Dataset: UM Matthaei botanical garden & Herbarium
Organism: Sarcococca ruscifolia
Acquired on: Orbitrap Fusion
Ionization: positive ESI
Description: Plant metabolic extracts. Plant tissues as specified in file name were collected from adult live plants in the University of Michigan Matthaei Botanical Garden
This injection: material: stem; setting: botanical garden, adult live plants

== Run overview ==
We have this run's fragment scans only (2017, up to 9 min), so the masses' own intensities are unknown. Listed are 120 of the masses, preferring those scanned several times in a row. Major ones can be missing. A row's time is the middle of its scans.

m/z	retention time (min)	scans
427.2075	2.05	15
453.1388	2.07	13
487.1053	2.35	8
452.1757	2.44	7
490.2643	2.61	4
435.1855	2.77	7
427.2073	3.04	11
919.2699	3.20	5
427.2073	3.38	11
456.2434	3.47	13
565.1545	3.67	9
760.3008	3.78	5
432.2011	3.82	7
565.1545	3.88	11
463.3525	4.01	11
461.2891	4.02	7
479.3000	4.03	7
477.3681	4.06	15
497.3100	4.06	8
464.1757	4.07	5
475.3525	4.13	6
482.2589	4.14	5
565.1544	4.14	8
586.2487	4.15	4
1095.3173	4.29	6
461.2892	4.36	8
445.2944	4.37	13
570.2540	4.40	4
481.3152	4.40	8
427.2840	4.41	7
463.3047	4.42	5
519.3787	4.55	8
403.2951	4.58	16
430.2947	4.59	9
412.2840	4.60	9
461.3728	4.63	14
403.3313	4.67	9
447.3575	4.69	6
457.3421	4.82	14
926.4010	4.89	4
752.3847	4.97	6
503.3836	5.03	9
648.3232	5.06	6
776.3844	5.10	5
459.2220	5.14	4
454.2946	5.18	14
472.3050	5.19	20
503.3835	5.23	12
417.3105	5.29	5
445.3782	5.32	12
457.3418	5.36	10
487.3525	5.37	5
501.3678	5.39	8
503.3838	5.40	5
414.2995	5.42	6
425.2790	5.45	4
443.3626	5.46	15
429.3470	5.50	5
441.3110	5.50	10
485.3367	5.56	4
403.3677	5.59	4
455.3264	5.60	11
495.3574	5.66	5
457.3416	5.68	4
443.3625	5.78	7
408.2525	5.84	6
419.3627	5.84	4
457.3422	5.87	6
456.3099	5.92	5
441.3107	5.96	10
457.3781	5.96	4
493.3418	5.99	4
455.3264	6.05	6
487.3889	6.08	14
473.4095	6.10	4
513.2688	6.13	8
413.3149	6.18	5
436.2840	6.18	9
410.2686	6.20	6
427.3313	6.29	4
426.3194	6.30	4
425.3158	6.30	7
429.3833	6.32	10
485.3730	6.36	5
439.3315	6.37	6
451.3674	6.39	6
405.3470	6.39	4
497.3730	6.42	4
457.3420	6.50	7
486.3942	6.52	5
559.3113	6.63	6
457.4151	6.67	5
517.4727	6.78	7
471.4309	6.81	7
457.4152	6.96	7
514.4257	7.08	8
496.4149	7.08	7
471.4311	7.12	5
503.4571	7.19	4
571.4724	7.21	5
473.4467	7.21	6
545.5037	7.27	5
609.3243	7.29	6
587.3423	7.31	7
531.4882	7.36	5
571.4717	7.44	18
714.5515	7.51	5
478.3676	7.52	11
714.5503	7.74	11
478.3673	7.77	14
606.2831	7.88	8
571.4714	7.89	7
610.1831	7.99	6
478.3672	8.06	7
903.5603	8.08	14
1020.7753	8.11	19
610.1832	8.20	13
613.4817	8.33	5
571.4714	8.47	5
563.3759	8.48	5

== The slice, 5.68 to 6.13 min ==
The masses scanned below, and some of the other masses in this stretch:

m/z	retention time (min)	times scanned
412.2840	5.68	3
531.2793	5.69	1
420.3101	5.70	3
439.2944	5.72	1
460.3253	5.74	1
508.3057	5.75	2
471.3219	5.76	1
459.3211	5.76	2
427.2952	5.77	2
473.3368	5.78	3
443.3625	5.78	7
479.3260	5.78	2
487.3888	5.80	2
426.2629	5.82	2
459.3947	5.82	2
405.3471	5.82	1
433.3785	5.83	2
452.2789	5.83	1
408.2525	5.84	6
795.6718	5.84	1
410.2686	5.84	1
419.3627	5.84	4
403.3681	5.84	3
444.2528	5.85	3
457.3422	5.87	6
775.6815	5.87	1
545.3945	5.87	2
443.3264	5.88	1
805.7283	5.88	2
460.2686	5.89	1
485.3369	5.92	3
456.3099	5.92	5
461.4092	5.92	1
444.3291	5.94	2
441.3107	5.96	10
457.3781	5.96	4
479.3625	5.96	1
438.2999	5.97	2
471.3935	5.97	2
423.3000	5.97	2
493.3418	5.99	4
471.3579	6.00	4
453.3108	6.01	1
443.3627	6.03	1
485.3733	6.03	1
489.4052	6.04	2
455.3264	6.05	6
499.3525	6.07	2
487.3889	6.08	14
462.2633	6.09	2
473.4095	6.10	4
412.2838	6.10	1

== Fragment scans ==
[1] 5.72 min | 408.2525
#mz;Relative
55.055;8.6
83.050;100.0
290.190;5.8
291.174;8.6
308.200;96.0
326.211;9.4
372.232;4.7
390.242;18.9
The ion is C26H34NO3+. (p = 0.98).
Assigned peaks:
390.242 C26H32NO2+ loss of H2O
372.232 C26H30NO+ loss of 2 H2O
326.211 C21H28NO2+ loss of C5H6O
308.200 C21H26NO+ loss of C5H8O2
291.174 C21H23O+ loss of C5H11NO2
290.190 C21H24N+ loss of C5H10O3
83.050 C5H7O+
55.055 C4H7+

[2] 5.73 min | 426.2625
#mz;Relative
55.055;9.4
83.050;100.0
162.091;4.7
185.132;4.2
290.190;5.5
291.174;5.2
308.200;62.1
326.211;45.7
The ion is C26H36NO4+. (p = 0.94).
Assigned peaks:
326.211 C21H28NO2+ loss of C5H8O2
308.200 C21H26NO+ loss of C5H10O3
291.174 C21H23O+ loss of C5H13NO3
290.190 C21H24N+ loss of C5H12O4
185.132 C14H17+
162.091 C10H12NO+
83.050 C5H7O+
55.055 C4H7+

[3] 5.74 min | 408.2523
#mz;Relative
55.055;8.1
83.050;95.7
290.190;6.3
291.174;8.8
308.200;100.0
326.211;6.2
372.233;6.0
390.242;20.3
The ion is C26H34NO3+. (p = 0.98).
Assigned peaks:
390.242 C26H32NO2+ loss of H2O
372.233 C26H30NO+ loss of 2 H2O
326.211 C21H28NO2+ loss of C5H6O
308.200 C21H26NO+ loss of C5H8O2
291.174 C21H23O+ loss of C5H11NO2
290.190 C21H24N+ loss of C5H10O3
83.050 C5H7O+
55.055 C4H7+

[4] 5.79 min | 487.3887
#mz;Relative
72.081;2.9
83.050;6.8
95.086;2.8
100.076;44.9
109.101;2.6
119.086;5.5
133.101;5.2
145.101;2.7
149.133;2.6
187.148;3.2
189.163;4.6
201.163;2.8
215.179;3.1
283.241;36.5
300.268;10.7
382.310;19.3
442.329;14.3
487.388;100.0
Ion C30H51N2O3+, likely [M+H]+ of C30H50N2O3; structure open. (p = 0.94). Class: Steroids and steroid derivatives.
Assigned peaks:
487.388 C30H51N2O3+ precursor
382.310 C26H40NO+ loss of C4H11NO2
300.268 C21H34N+ loss of C9H17NO3
283.241 C21H31+
215.179 C16H23+
201.163 C15H21+
189.163 C14H21+
187.148 C14H19+
149.133 C11H17+
145.101 C11H13+
133.101 C10H13+
119.086 C9H11+
109.101 C8H13+
100.076 C5H10NO+
95.086 C7H11+
83.050 C5H7O+
72.081 C4H10N+

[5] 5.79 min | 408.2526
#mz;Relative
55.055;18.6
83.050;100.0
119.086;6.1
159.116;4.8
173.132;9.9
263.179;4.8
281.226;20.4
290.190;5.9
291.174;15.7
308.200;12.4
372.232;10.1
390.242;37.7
The ion is C26H34NO3+. (p = 0.98).
Assigned peaks:
390.242 C26H32NO2+ loss of H2O
372.232 C26H30NO+ loss of 2 H2O
308.200 C21H26NO+ loss of C5H8O2
291.174 C21H23O+ loss of C5H11NO2
290.190 C21H24N+ loss of C5H10O3
281.226 C21H29+ loss of C5H5NO3
263.179 C20H23+ loss of C6H11NO3
173.132 C13H17+
159.116 C12H15+
119.086 C9H11+
83.050 C5H7O+
55.055 C4H7+

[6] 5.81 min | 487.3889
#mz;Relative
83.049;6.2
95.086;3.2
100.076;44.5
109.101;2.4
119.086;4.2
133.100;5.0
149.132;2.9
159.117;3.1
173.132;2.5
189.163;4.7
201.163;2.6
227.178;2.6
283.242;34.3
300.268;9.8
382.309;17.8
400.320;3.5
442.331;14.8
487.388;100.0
Ion C30H51N2O3+, likely [M+H]+ of C30H50N2O3; structure open. (p = 0.94). Class: Steroids and steroid derivatives.
Assigned peaks:
487.388 C30H51N2O3+ precursor
442.331 C28H44NO3+ loss of C2H7N
400.320 C26H42NO2+ loss of C4H9NO
300.268 C21H34N+ loss of C9H17NO3
283.242 C21H31+
201.163 C15H21+
189.163 C14H21+
173.132 C13H17+
159.117 C12H15+
149.132 C11H17+
133.100 C10H13+
119.086 C9H11+
109.101 C8H13+
100.076 C5H10NO+
95.086 C7H11+
83.049 C5H7O+

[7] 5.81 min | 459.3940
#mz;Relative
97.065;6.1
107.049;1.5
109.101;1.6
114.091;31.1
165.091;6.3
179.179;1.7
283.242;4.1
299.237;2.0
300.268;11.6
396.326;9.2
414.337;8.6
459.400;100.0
Mass differences fit C2H7N to 414.337. Formula candidates: C29H51N2O2+ 0.74. The first would be C29H50N2O2 as [M+H]+. Under C29H51N2O2+: assigned product ions: 414.337 C27H44NO2+, 396.326 C27H42NO+, 300.268 C21H34N+, 299.237 C21H31O+, 283.242 C21H31+, 179.179 C13H23+, 165.091 C10H13O2+, 114.091 C6H12NO+, 109.101 C8H13+, 107.049 C7H7O+, 97.065 C6H9O+. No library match.

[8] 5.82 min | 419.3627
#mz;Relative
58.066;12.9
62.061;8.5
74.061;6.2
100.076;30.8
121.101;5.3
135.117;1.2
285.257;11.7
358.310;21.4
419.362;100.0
Ion C26H47N2O2+, likely [M+H]+ of C26H46N2O2; structure open. (p = 0.94). Class: Steroids and steroid derivatives.
Assigned peaks:
419.362 C26H47N2O2+ precursor
358.310 C24H40NO+ loss of C2H7NO
285.257 C21H33+ loss of C5H14N2O2
135.117 C10H15+
121.101 C9H13+
100.076 C5H10NO+
74.061 C3H8NO+
62.061 C2H8NO+
58.066 C3H8N+
Structure candidates for C26H46N2O2 [M+H]+, most likely first:
0.19 CC(=O)N(C)C(C)C1CCC2C3CCC4CC([N+](C)(C)[O-])CCC4(C)C3CCC21C (in silico)
0.81 other

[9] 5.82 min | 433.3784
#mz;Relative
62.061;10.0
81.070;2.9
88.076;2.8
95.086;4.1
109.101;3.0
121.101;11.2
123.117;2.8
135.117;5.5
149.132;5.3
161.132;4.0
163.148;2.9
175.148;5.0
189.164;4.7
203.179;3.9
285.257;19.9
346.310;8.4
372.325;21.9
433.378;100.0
Ion C27H49N2O2+, likely [M+H]+ of C27H48N2O2; structure open. (p = 0.78). Class: Steroids and steroid derivatives.
Assigned peaks:
433.378 C27H49N2O2+ precursor
372.325 C25H42NO+ loss of C2H7NO
346.310 C23H40NO+ loss of C4H9NO
285.257 C21H33+ loss of C6H16N2O2
203.179 C15H23+
189.164 C14H21+
175.148 C13H19+
163.148 C12H19+
161.132 C12H17+
149.132 C11H17+
135.117 C10H15+
123.117 C9H15+
121.101 C9H13+
109.101 C8H13+
95.086 C7H11+
88.076 C4H10NO+
81.070 C6H9+
62.061 C2H8NO+

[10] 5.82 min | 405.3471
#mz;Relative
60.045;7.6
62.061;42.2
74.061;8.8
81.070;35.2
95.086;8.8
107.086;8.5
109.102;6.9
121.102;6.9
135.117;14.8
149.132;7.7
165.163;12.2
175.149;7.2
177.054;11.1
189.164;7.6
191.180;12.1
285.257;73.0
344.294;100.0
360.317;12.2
Ion C25H45N2O2+, likely [M+H]+ of C25H44N2O2; structure open. (p = 0.84). Class: Steroids and steroid derivatives.
Assigned peaks:
344.294 C23H38NO+ loss of C2H7NO
285.257 C21H33+ loss of C4H12N2O2
191.180 C14H23+
189.164 C14H21+
175.149 C13H19+
165.163 C12H21+
149.132 C11H17+
135.117 C10H15+
121.102 C9H13+
109.102 C8H13+
107.086 C8H11+
95.086 C7H11+
81.070 C6H9+
74.061 C3H8NO+
62.061 C2H8NO+
60.045 C2H6NO+
Structure candidates for C25H44N2O2 [M+H]+, most likely first:
0.09 CC(=O)NC(C)C1CCC2C3CCC4CC([N+](C)(C)[O-])CCC4(C)C3CCC12C (in silico)
0.04 CC(=O)NC1CCC2(C)C(CCC3C2CCC2(C)C3CCC2C(C)[N+](C)(C)[O-])C1 (in silico)
0.87 other

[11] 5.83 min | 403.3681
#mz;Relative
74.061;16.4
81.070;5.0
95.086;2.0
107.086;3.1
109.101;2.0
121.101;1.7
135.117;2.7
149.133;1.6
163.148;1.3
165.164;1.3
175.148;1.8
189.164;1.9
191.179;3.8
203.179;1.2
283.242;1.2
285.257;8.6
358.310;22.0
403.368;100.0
Ion C26H47N2O+, likely [M+H]+ of C26H46N2O; structure open. (p = 0.96). Class: Steroids and steroid derivatives.
Assigned peaks:
403.368 C26H47N2O+ precursor
358.310 C24H40NO+ loss of C2H7N
285.257 C21H33+ loss of C5H14N2O
203.179 C15H23+
191.179 C14H23+
189.164 C14H21+
175.148 C13H19+
165.164 C12H21+
163.148 C12H19+
149.133 C11H17+
135.117 C10H15+
121.101 C9H13+
109.101 C8H13+
107.086 C8H11+
95.086 C7H11+
81.070 C6H9+
74.061 C3H8NO+
Structure candidates for C26H46N2O [M+H]+, most likely first:
0.12 isosarcodine, CC(=O)N(C)C1CCC2(C)C(CCC3C2CCC2(C)C3CCC2C(C)N(C)C)C1
0.06 Epipachysamine a, CC(=O)N(C)C(C)C1CCC2C3CCC4CC(N(C)C)CCC4(C)C3CCC21C
0.82 other

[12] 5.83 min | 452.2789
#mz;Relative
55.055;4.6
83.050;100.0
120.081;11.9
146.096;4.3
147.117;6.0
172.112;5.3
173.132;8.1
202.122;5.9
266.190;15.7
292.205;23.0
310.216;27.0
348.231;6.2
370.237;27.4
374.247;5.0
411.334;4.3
Ion C28H38NO4+, likely [M+H]+ of C28H37NO4; structure open. (p = 0.72).
Assigned peaks:
374.247 C26H32NO+ loss of C2H6O3
370.237 C23H32NO3+ loss of C5H6O
348.231 C24H30NO+ loss of C4H8O3
310.216 C21H28NO+ loss of C7H10O3
292.205 C21H26N+ loss of C7H12O4
266.190 C19H24N+ loss of C9H14O4
202.122 C13H16NO+
173.132 C13H17+
172.112 C12H14N+
147.117 C11H15+
146.096 C10H12N+
120.081 C8H10N+
83.050 C5H7O+
55.055 C4H7+

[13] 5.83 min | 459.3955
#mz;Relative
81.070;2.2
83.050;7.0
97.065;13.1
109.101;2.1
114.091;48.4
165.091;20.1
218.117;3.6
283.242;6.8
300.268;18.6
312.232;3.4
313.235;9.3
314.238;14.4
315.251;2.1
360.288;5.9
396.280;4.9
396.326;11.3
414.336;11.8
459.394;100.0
Small ions: 114.091 C6H12NO+, 97.065 C6H9O+. No confident formula. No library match.

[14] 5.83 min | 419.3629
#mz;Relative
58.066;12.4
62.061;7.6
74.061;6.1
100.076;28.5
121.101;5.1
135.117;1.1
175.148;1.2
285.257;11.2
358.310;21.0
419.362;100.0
Ion C26H47N2O2+, likely [M+H]+ of C26H46N2O2; structure open. (p = 0.94). Class: Steroids and steroid derivatives.
Assigned peaks:
419.362 C26H47N2O2+ precursor
358.310 C24H40NO+ loss of C2H7NO
285.257 C21H33+ loss of C5H14N2O2
175.148 C13H19+
135.117 C10H15+
121.101 C9H13+
100.076 C5H10NO+
74.061 C3H8NO+
62.061 C2H8NO+
58.066 C3H8N+
Structure candidates for C26H46N2O2 [M+H]+, most likely first:
0.19 CC(=O)N(C)C(C)C1CCC2C3CCC4CC([N+](C)(C)[O-])CCC4(C)C3CCC21C (in silico)
0.81 other

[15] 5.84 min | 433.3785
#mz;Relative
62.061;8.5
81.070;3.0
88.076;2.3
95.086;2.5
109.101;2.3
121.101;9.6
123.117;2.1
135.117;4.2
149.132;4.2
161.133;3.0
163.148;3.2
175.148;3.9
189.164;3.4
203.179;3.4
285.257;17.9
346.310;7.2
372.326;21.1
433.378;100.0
Ion C27H49N2O2+, likely [M+H]+ of C27H48N2O2; structure open. (p = 0.78). Class: Steroids and steroid derivatives.
Assigned peaks:
433.378 C27H49N2O2+ precursor
372.326 C25H42NO+ loss of C2H7NO
346.310 C23H40NO+ loss of C4H9NO
285.257 C21H33+ loss of C6H16N2O2
203.179 C15H23+
189.164 C14H21+
175.148 C13H19+
163.148 C12H19+
161.133 C12H17+
149.132 C11H17+
135.117 C10H15+
123.117 C9H15+
121.101 C9H13+
109.101 C8H13+
95.086 C7H11+
88.076 C4H10NO+
81.070 C6H9+
62.061 C2H8NO+

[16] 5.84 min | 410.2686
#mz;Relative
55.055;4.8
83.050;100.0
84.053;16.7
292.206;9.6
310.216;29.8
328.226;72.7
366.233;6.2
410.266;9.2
The ion is C26H36NO3+. (p = 0.98).
Assigned peaks:
410.266 C26H36NO3+ precursor
328.226 C21H30NO2+ loss of C5H6O
310.216 C21H28NO+ loss of C5H8O2
292.206 C21H26N+ loss of C5H10O3
83.050 C5H7O+
55.055 C4H7+

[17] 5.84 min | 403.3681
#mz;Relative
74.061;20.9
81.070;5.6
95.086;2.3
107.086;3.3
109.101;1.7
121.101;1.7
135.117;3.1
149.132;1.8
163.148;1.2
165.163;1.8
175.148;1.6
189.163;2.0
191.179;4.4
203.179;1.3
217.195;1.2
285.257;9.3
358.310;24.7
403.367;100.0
Ion C26H47N2O+, likely [M+H]+ of C26H46N2O; structure open. (p = 0.95). Class: Steroids and steroid derivatives.
Assigned peaks:
403.367 C26H47N2O+ precursor
358.310 C24H40NO+ loss of C2H7N
285.257 C21H33+ loss of C5H14N2O
217.195 C16H25+ loss of C10H22N2O
203.179 C15H23+
191.179 C14H23+
189.163 C14H21+
175.148 C13H19+
165.163 C12H21+
163.148 C12H19+
149.132 C11H17+
135.117 C10H15+
121.101 C9H13+
109.101 C8H13+
107.086 C8H11+
95.086 C7H11+
81.070 C6H9+
74.061 C3H8NO+
Structure candidates for C26H46N2O [M+H]+, most likely first:
0.12 isosarcodine, CC(=O)N(C)C1CCC2(C)C(CCC3C2CCC2(C)C3CCC2C(C)N(C)C)C1
0.06 Epipachysamine a, CC(=O)N(C)C(C)C1CCC2C3CCC4CC(N(C)C)CCC4(C)C3CCC21C
0.82 other

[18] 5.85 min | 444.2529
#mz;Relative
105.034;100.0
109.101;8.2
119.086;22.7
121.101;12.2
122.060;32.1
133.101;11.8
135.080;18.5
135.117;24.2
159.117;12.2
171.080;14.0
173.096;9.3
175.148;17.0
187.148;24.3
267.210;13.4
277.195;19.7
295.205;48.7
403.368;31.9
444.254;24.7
Formula candidates: C29H34NO3+ 0.78. The first would be C29H33NO3 as [M+H]+. Under C29H34NO3+: assigned ions: 295.205 C21H27O+, 277.195 C21H25+, 267.210 C20H27+, 187.148 C14H19+, 175.148 C13H19+, 173.096 C12H13O+, 171.080 C12H11O+, 159.117 C12H15+, 135.117 C10H15+, 135.080 C9H11O+, 133.101 C10H13+, 122.060 C7H8NO+, 121.101 C9H13+, 119.086 C9H11+, 109.101 C8H13+, 105.034 C7H5O+. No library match.

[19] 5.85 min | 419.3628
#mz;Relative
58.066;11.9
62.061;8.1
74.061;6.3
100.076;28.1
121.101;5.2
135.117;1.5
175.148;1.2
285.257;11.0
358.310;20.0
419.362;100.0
Ion C26H47N2O2+, likely [M+H]+ of C26H46N2O2; structure open. (p = 0.94). Class: Steroids and steroid derivatives.
Assigned peaks:
419.362 C26H47N2O2+ precursor
358.310 C24H40NO+ loss of C2H7NO
285.257 C21H33+ loss of C5H14N2O2
175.148 C13H19+
135.117 C10H15+
121.101 C9H13+
100.076 C5H10NO+
74.061 C3H8NO+
62.061 C2H8NO+
58.066 C3H8N+
Structure candidates for C26H46N2O2 [M+H]+, most likely first:
0.19 CC(=O)N(C)C(C)C1CCC2C3CCC4CC([N+](C)(C)[O-])CCC4(C)C3CCC21C (in silico)
0.81 other

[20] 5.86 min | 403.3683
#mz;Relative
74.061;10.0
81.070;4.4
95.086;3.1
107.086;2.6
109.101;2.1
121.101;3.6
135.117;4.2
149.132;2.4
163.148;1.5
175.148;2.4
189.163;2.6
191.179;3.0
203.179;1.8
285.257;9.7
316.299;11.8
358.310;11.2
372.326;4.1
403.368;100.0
Ion C26H47N2O+, likely [M+H]+ of C26H46N2O; structure open. (p = 0.99). Class: Steroids and steroid derivatives.
Assigned peaks:
403.368 C26H47N2O+ precursor
372.326 C25H42NO+ loss of CH5N
358.310 C24H40NO+ loss of C2H7N
316.299 C22H38N+ loss of C4H9NO
285.257 C21H33+ loss of C5H14N2O
203.179 C15H23+
191.179 C14H23+
189.163 C14H21+
175.148 C13H19+
163.148 C12H19+
149.132 C11H17+
135.117 C10H15+
121.101 C9H13+
109.101 C8H13+
107.086 C8H11+
95.086 C7H11+
81.070 C6H9+
74.061 C3H8NO+
Structure candidates for C26H46N2O [M+H]+, most likely first:
0.13 isosarcodine, CC(=O)N(C)C1CCC2(C)C(CCC3C2CCC2(C)C3CCC2C(C)N(C)C)C1
0.06 Epipachysamine a, CC(=O)N(C)C(C)C1CCC2C3CCC4CC(N(C)C)CCC4(C)C3CCC21C
0.81 other

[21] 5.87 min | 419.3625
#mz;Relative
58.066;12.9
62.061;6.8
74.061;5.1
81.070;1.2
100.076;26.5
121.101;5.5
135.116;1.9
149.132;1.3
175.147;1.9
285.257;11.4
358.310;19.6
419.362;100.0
Ion C26H47N2O2+, likely [M+H]+ of C26H46N2O2; structure open. (p = 0.94). Class: Steroids and steroid derivatives.
Assigned peaks:
419.362 C26H47N2O2+ precursor
358.310 C24H40NO+ loss of C2H7NO
285.257 C21H33+ loss of C5H14N2O2
175.147 C13H19+
149.132 C11H17+
135.116 C10H15+
121.101 C9H13+
100.076 C5H10NO+
81.070 C6H9+
74.061 C3H8NO+
62.061 C2H8NO+
58.066 C3H8N+
Structure candidates for C26H46N2O2 [M+H]+, most likely first:
0.19 CC(=O)N(C)C(C)C1CCC2C3CCC4CC([N+](C)(C)[O-])CCC4(C)C3CCC21C (in silico)
0.81 other

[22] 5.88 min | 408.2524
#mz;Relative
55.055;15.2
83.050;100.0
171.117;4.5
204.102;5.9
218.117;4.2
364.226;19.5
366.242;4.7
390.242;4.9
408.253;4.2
The ion is C26H34NO3+. (p = 0.97).
Assigned peaks:
408.253 C26H34NO3+ precursor
390.242 C26H32NO2+ loss of H2O
366.242 C24H32NO2+ loss of C2H2O
364.226 C24H30NO2+ loss of C2H4O
218.117 C13H16NO2+ loss of C13H18O
204.102 C12H14NO2+
171.117 C13H15+
83.050 C5H7O+
55.055 C4H7+

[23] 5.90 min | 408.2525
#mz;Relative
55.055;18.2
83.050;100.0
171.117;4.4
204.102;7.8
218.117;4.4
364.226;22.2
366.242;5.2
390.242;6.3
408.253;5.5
The ion is C26H34NO3+. May be an in-source fragment. (p = 0.97).
Assigned peaks:
408.253 C26H34NO3+ precursor
390.242 C26H32NO2+ loss of H2O
366.242 C24H32NO2+ loss of C2H2O
364.226 C24H30NO2+ loss of C2H4O
218.117 C13H16NO2+ loss of C13H18O
204.102 C12H14NO2+
171.117 C13H15+
83.050 C5H7O+
55.055 C4H7+

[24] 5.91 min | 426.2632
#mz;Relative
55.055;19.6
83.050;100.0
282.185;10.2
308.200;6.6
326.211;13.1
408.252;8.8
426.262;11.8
The ion is C26H36NO4+. (p = 0.94).
Assigned peaks:
426.262 C26H36NO4+ precursor
408.252 C26H34NO3+ loss of H2O
326.211 C21H28NO2+ loss of C5H8O2
308.200 C21H26NO+ loss of C5H10O3
282.185 C19H24NO+ loss of C7H12O3
83.050 C5H7O+
55.055 C4H7+

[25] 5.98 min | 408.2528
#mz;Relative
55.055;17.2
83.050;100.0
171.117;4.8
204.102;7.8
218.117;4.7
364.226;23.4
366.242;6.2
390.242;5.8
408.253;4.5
The ion is C26H34NO3+. May be an in-source fragment. (p = 0.97).
Assigned peaks:
408.253 C26H34NO3+ precursor
390.242 C26H32NO2+ loss of H2O
366.242 C24H32NO2+ loss of C2H2O
364.226 C24H30NO2+ loss of C2H4O
218.117 C13H16NO2+ loss of C13H18O
204.102 C12H14NO2+
171.117 C13H15+
83.050 C5H7O+
55.055 C4H7+

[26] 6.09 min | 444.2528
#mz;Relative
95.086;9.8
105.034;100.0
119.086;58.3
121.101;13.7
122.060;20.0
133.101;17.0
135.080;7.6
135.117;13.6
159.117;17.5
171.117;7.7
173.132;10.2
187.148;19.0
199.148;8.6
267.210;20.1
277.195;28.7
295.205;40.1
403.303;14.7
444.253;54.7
Formula only (level 4): C29H33NO3, [M+H]+.
Assigned peaks:
444.253 C29H34NO3+ precursor
295.205 C21H27O+ loss of C8H7NO2
277.195 C21H25+ loss of C8H9NO3
267.210 C20H27+ loss of C9H7NO3
199.148 C15H19+
187.148 C14H19+
173.132 C13H17+
171.117 C13H15+
159.117 C12H15+
135.117 C10H15+
135.080 C9H11O+
133.101 C10H13+
122.060 C7H8NO+
121.101 C9H13+
119.086 C9H11+
105.034 C7H5O+
95.086 C7H11+

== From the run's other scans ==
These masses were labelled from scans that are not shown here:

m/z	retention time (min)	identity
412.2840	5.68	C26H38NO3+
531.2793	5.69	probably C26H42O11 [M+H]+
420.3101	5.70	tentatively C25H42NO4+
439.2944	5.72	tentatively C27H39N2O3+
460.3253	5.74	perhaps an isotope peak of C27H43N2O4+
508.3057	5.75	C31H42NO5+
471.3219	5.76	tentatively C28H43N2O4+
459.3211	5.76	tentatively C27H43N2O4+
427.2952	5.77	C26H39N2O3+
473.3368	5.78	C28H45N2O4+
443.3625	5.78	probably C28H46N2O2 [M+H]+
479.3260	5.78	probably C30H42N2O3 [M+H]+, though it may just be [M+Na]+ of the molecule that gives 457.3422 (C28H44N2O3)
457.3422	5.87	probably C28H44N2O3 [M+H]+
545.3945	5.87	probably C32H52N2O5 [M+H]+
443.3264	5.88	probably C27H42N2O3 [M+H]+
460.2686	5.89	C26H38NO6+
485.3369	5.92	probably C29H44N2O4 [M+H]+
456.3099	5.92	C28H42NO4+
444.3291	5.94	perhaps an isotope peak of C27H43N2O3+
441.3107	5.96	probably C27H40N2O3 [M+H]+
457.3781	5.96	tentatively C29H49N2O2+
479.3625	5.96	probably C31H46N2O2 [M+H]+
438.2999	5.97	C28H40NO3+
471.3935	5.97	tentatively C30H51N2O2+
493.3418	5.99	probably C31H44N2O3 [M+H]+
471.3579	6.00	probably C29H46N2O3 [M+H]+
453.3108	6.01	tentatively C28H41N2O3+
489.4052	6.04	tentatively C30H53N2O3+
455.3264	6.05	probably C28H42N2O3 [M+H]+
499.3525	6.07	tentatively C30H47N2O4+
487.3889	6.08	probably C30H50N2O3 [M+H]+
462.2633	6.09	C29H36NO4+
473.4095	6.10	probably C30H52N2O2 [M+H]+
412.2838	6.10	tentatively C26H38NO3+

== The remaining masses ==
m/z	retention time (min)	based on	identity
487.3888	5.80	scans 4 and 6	probably C30H50N2O3 [M+H]+
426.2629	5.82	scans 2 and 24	C26H36NO4+
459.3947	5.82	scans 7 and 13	no label
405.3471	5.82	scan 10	probably C25H44N2O2 [M+H]+
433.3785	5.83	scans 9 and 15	probably C27H48N2O2 [M+H]+
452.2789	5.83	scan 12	probably C28H37NO4 [M+H]+
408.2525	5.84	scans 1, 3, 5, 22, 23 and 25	C26H34NO3+
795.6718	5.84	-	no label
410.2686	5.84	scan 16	C26H36NO3+
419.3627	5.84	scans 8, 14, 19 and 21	probably C26H46N2O2 [M+H]+
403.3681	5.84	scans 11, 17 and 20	probably C26H46N2O [M+H]+
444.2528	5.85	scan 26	probably C29H33NO3 [M+H]+
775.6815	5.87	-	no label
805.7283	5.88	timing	probably [2M+H]+ of the molecule that gives 403.3681 (C26H46N2O)
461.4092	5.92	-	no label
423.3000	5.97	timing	probably [M+H-H2O]+ of the molecule that gives 441.3107 (C27H40N2O3)
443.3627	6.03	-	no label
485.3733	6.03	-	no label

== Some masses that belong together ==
- At 5.84 min, 2 masses probably come from one molecule, C26H46N2O: 403.3681 [M+H]+ and 805.7283 [2M+H]+.
- At 5.96 min, 2 masses probably come from one molecule, C27H40N2O3: 441.3107 [M+H]+ and 423.3000 [M+H-H2O]+.